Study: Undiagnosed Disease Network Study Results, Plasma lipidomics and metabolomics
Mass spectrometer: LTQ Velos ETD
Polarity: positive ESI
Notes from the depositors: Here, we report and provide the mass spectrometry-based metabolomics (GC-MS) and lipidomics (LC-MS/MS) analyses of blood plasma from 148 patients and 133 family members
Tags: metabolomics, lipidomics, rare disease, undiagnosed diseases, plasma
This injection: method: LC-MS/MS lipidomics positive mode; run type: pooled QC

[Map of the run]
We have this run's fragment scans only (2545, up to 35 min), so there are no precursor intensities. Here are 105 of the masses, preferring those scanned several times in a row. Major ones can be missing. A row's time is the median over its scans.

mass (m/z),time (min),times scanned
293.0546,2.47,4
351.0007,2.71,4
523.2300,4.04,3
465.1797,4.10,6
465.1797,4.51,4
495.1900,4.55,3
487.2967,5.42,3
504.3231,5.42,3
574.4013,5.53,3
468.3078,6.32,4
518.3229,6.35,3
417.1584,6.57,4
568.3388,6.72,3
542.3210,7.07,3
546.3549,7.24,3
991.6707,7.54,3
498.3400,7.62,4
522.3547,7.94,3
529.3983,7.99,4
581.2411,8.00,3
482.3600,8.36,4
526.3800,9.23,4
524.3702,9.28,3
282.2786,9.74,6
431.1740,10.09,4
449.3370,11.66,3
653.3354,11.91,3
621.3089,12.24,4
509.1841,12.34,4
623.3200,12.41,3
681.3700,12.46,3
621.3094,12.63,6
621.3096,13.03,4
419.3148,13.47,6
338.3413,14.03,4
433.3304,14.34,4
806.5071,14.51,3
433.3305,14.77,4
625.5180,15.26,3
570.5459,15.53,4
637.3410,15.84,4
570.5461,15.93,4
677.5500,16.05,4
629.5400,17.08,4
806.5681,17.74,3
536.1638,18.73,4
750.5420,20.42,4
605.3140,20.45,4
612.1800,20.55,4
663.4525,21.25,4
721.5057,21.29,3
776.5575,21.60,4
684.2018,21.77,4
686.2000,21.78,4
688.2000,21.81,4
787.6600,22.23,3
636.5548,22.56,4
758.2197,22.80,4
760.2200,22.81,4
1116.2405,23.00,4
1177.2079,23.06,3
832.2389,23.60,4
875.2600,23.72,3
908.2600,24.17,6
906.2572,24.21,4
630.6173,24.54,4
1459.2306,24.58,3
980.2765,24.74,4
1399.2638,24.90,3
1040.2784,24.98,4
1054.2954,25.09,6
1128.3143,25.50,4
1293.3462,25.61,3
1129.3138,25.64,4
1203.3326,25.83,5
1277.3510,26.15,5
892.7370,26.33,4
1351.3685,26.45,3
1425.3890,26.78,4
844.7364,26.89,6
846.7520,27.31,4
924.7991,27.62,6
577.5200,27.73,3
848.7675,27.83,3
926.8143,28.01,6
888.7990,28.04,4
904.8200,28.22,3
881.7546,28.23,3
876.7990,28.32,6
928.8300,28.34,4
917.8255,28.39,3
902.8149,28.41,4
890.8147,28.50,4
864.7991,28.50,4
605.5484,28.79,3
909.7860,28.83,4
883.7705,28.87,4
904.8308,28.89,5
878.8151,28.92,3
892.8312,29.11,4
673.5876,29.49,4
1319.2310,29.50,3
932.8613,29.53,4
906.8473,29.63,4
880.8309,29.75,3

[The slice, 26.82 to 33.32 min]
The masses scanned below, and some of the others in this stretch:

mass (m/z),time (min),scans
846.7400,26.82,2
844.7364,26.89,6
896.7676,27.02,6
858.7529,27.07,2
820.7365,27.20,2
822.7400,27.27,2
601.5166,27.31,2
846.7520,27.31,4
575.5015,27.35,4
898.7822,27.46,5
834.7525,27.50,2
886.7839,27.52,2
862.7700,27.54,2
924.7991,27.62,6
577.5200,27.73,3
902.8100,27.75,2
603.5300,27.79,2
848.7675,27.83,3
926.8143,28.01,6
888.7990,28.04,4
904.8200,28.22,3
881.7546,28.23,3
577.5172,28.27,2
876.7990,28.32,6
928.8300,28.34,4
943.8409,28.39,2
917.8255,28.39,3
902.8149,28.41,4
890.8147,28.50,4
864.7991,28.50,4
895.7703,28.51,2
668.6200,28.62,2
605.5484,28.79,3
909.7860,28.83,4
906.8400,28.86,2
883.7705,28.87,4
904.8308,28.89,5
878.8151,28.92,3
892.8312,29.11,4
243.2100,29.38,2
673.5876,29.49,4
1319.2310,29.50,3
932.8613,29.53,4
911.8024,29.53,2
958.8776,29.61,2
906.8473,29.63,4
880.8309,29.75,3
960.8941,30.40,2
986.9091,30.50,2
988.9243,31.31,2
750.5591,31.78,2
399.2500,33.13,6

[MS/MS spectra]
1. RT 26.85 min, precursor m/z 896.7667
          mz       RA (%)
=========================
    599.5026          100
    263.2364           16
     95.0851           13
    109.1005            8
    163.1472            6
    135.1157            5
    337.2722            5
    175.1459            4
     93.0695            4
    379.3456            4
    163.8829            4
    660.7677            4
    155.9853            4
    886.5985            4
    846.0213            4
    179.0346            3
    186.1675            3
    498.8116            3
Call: Level 3: TG 54:6 | C57H98O6 | [M+NH4]+.
Assigned peaks:
- 95.0851 C7H11+
- 109.1005 C8H13+
- 135.1157 C10H15+
- 163.1472 C12H19+
- 263.2364 C18H31O+
- 337.2722 C21H37O3+
- 599.5026 C39H67O4+

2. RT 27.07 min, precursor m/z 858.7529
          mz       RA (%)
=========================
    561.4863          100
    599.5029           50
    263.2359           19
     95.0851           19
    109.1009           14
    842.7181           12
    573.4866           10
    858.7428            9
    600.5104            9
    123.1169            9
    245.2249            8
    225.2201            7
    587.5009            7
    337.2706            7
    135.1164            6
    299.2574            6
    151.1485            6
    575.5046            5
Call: Lipid: TG 51:4 (C54H96O6, [M+NH4]+). Only the total of carbons and double bonds is known.
Assigned peaks:
- 95.0851 C7H11+
- 109.1009 C8H13+
- 123.1169 C9H15+
- 135.1164 C10H15+
- 151.1485 C11H19+
- 225.2201 C15H29O+
- 263.2359 C18H31O+
- 299.2574 C18H35O3+
- 561.4863 C36H65O4+
- 573.4866 C37H65O4+
- 575.5046 C37H67O4+
- 587.5009 C38H67O4+
- 599.5029 C39H67O4+

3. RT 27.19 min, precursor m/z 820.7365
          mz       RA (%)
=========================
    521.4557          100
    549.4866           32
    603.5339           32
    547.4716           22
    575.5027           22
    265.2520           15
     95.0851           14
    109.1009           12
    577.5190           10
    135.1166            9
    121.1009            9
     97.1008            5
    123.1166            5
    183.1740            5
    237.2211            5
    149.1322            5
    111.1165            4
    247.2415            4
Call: triacylglycerol; TG 48:2; C51H94O6; [M+NH4]+.
Assigned peaks:
- 95.0851 C7H11+
- 97.1008 C7H13+
- 109.1009 C8H13+
- 111.1165 C8H15+
- 121.1009 C9H13+
- 123.1166 C9H15+
- 135.1166 C10H15+
- 149.1322 C11H17+
- 183.1740 C12H23O+
- 237.2211 C16H29O+
- 247.2415 C18H31+
- 265.2520 C18H33O+
- 521.4557 C33H61O4+
- 547.4716 C35H63O4+
- 549.4866 C35H65O4+
- 575.5027 C37H67O4+
- 577.5190 C37H69O4+
- 603.5339 C39H71O4+

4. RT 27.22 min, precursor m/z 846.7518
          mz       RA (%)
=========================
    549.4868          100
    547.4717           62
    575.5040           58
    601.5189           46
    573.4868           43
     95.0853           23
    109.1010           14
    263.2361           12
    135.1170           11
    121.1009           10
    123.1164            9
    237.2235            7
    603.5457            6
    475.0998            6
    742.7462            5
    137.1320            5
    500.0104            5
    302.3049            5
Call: triacylglycerol; TG 50:3; C53H96O6; [M+NH4]+.
Assigned peaks:
- 95.0853 C7H11+
- 109.1010 C8H13+
- 121.1009 C9H13+
- 123.1164 C9H15+
- 135.1170 C10H15+
- 137.1320 C10H17+
- 263.2361 C18H31O+
- 302.3049 C18H40NO2+
- 547.4717 C35H63O4+
- 549.4868 C35H65O4+
- 573.4868 C37H65O4+
- 575.5040 C37H67O4+
- 601.5189 C39H69O4+
- 742.7462 C50H96NO2+ loss of C3H4O4

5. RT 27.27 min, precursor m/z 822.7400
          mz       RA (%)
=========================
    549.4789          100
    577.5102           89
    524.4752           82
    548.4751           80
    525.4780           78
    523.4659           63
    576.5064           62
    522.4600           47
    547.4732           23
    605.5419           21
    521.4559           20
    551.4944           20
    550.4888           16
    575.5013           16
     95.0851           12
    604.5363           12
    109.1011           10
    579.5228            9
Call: Tentative composition C51H98NO6+. What was isolated is the M+2 isotope of that ion.

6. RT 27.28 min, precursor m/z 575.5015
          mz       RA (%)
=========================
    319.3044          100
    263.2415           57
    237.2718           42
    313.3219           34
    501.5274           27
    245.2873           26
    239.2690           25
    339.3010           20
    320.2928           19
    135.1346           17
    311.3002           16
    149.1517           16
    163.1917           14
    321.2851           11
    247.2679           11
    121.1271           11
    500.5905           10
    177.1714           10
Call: Tentative composition C37H67O4+.

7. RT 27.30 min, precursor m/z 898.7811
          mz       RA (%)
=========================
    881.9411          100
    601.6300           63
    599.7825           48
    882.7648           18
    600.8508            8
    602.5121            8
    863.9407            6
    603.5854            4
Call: Ion formula C57H104NO6+; adduct and structure open. This scan alone may not settle the call.

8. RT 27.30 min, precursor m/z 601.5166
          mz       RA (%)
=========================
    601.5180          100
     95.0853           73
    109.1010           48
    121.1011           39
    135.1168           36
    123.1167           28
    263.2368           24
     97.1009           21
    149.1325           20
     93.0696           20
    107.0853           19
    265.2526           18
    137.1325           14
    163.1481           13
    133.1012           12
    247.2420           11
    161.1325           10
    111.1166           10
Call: Ion C39H69O4+, likely [M+H-H2O]+ of C39H70O5; structure open.
Assigned peaks:
- 93.0696 C7H9+
- 95.0853 C7H11+
- 97.1009 C7H13+
- 107.0853 C8H11+
- 109.1010 C8H13+
- 111.1166 C8H15+
- 121.1011 C9H13+
- 123.1167 C9H15+
- 133.1012 C10H13+
- 135.1168 C10H15+
- 137.1325 C10H17+
- 149.1325 C11H17+
- 161.1325 C12H17+
- 163.1481 C12H19+
- 247.2420 C18H31+
- 263.2368 C18H31O+
- 265.2526 C18H33O+
- 601.5180 C39H69O4+ (precursor)

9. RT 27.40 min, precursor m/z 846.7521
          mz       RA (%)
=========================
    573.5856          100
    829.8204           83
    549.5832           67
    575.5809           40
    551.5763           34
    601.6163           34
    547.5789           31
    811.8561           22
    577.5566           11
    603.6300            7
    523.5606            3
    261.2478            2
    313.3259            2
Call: Ion formula C53H100NO6+; adduct and structure open. Likely class: Glycerolipids. This scan alone may not settle the call.
Assigned peaks:
- 547.5789 C38H75O+
- 551.5763 C37H75O2+
- 577.5566 C38H73O3+

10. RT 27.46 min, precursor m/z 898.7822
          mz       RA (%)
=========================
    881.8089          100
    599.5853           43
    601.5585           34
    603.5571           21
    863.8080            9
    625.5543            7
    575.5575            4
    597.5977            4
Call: Ion formula C57H104NO6+; adduct and structure open. This scan alone may not settle the call. Much of the strong signal is not assigned to this ion.

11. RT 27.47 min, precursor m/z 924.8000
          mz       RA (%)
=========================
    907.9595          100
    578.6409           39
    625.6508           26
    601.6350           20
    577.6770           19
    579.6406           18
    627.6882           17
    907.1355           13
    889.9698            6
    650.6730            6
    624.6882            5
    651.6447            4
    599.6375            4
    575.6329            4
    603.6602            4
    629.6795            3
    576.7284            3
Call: Tentative composition C59H106NO6+.

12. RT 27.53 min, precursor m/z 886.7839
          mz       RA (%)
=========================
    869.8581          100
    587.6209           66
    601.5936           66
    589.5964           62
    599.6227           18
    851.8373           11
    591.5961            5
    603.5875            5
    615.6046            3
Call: Ion formula C56H104NO6+; adduct and structure open. This scan alone may not settle the call.

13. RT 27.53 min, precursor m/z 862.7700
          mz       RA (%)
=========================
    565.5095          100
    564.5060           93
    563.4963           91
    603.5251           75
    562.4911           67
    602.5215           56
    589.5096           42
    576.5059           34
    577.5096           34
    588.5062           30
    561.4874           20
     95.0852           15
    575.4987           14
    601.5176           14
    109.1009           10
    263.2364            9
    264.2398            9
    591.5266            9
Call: Fragments with one fitting formula: 109.1009 C8H13+, 95.0852 C7H11+.

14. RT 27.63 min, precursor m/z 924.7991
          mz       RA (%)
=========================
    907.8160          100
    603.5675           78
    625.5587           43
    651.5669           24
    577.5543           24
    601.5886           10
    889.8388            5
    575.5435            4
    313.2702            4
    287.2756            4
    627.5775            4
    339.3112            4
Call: Tentative composition C59H106NO6+.

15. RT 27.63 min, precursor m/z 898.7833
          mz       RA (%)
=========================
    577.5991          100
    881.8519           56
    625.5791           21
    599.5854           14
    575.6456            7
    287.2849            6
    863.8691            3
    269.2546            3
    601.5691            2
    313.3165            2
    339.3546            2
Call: Tentative composition C57H104NO6+.

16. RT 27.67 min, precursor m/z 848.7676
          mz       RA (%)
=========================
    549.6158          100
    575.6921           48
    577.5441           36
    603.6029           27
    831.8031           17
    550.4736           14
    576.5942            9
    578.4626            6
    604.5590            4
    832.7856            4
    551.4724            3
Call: Tentative composition C53H102NO6+.

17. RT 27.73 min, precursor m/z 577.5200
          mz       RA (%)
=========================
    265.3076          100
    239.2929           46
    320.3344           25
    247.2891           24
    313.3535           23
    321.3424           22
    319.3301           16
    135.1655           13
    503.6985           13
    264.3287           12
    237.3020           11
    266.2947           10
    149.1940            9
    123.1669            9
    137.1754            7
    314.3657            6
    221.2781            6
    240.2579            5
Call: Ion formula C37H69O4+; adduct and structure open. This scan alone may not settle the call.

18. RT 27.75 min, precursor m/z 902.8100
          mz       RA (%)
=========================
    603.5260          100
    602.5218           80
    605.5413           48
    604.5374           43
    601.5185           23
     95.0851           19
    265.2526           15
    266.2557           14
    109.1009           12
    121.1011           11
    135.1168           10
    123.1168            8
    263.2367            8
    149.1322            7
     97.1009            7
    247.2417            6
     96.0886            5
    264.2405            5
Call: Ion formula C57H108NO6+; adduct and structure open. This scan alone may not settle the call.

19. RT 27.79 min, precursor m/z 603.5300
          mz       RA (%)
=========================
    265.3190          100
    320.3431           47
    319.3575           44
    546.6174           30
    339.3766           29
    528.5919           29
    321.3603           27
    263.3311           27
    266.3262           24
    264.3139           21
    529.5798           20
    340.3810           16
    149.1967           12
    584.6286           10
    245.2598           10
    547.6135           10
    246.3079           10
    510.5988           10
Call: Ion formula C39H71O4+; adduct and structure open. This scan alone may not settle the call.

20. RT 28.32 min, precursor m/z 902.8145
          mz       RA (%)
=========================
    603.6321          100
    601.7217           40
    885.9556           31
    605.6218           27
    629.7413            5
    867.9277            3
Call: Ion formula C57H108NO6+; adduct and structure open.
Assigned peaks:
- 605.6218 C41H81O2+

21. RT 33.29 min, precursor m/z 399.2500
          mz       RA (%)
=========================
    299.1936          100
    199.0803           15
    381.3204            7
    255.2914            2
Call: Ion formula C18H40O7P+; adduct and structure open. This scan alone may not settle the call. Much of the strong signal is not assigned to this ion.

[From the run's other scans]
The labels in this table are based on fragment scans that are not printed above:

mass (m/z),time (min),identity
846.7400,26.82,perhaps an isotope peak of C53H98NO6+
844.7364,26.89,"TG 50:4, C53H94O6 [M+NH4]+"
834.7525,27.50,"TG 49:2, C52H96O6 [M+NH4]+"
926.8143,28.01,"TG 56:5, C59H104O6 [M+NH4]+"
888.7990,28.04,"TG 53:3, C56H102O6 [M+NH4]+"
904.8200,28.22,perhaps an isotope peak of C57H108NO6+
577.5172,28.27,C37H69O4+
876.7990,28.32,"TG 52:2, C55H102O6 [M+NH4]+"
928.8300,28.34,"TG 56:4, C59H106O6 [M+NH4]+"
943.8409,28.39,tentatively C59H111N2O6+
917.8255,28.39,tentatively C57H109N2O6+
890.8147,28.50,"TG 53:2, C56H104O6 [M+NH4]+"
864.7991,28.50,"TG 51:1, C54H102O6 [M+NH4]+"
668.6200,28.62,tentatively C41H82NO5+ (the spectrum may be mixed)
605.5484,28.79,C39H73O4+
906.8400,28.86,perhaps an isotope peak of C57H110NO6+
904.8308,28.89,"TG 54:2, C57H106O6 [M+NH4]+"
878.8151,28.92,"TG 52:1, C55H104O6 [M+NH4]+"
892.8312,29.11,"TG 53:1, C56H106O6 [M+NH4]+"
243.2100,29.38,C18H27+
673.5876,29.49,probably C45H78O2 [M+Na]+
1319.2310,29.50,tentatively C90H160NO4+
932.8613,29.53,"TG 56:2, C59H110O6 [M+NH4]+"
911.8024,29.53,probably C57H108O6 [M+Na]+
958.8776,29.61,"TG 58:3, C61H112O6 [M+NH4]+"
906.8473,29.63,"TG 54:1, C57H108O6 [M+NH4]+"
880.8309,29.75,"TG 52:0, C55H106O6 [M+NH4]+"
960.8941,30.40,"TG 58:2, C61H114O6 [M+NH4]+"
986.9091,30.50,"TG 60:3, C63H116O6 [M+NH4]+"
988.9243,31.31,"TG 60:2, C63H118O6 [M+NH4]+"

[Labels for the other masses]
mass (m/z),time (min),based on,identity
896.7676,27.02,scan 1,"TG 54:6, C57H98O6 [M+NH4]+"
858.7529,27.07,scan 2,"TG 51:4, C54H96O6 [M+NH4]+"
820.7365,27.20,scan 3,"TG 48:2, C51H94O6 [M+NH4]+"
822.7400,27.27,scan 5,perhaps an isotope peak of C51H98NO6+
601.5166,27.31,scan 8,probably C39H70O5 [M+H-H2O]+
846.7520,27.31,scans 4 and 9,"TG 50:3, C53H96O6 [M+NH4]+"
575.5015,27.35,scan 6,tentatively C37H67O4+
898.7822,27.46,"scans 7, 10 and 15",probably C57H104NO6+
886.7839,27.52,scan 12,probably C56H104NO6+
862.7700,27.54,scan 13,unlabelled
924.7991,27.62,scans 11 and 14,tentatively C59H106NO6+
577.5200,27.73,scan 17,probably C37H69O4+
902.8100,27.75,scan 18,probably C57H108NO6+
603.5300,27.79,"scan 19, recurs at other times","probably C39H71O4+ (perhaps background, or a peak's tail)"
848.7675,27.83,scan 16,tentatively C53H102NO6+
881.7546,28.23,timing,probably [M+Na]+ of the molecule that gives 876.7990 (TG 52:2)
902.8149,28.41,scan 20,C57H108NO6+
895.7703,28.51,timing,probably [M+Na]+ of the molecule that gives 890.8147 (TG 53:2)
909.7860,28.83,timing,probably [M+Na]+ of the molecule that gives 904.8308 (TG 54:2)
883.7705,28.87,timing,probably [M+Na]+ of the molecule that gives 878.8151 (TG 52:1)
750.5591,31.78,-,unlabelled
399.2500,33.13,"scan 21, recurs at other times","probably C18H40O7P+ (the spectrum may be mixed) (perhaps background, or a peak's tail)"

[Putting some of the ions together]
- At 28.32 min, 2 masses probably come from one molecule, TG 52:2 (C55H102O6): 876.7990 [M+NH4]+ and 881.7546 [M+Na]+.
- At 28.50 min, 2 masses probably come from one molecule, TG 53:2 (C56H104O6): 890.8147 [M+NH4]+ and 895.7703 [M+Na]+.
- At 28.89 min, 2 masses probably come from one molecule, TG 54:2 (C57H106O6): 904.8308 [M+NH4]+ and 909.7860 [M+Na]+.
- At 28.92 min, 2 masses probably come from one molecule, TG 52:1 (C55H104O6): 878.8151 [M+NH4]+ and 883.7705 [M+Na]+.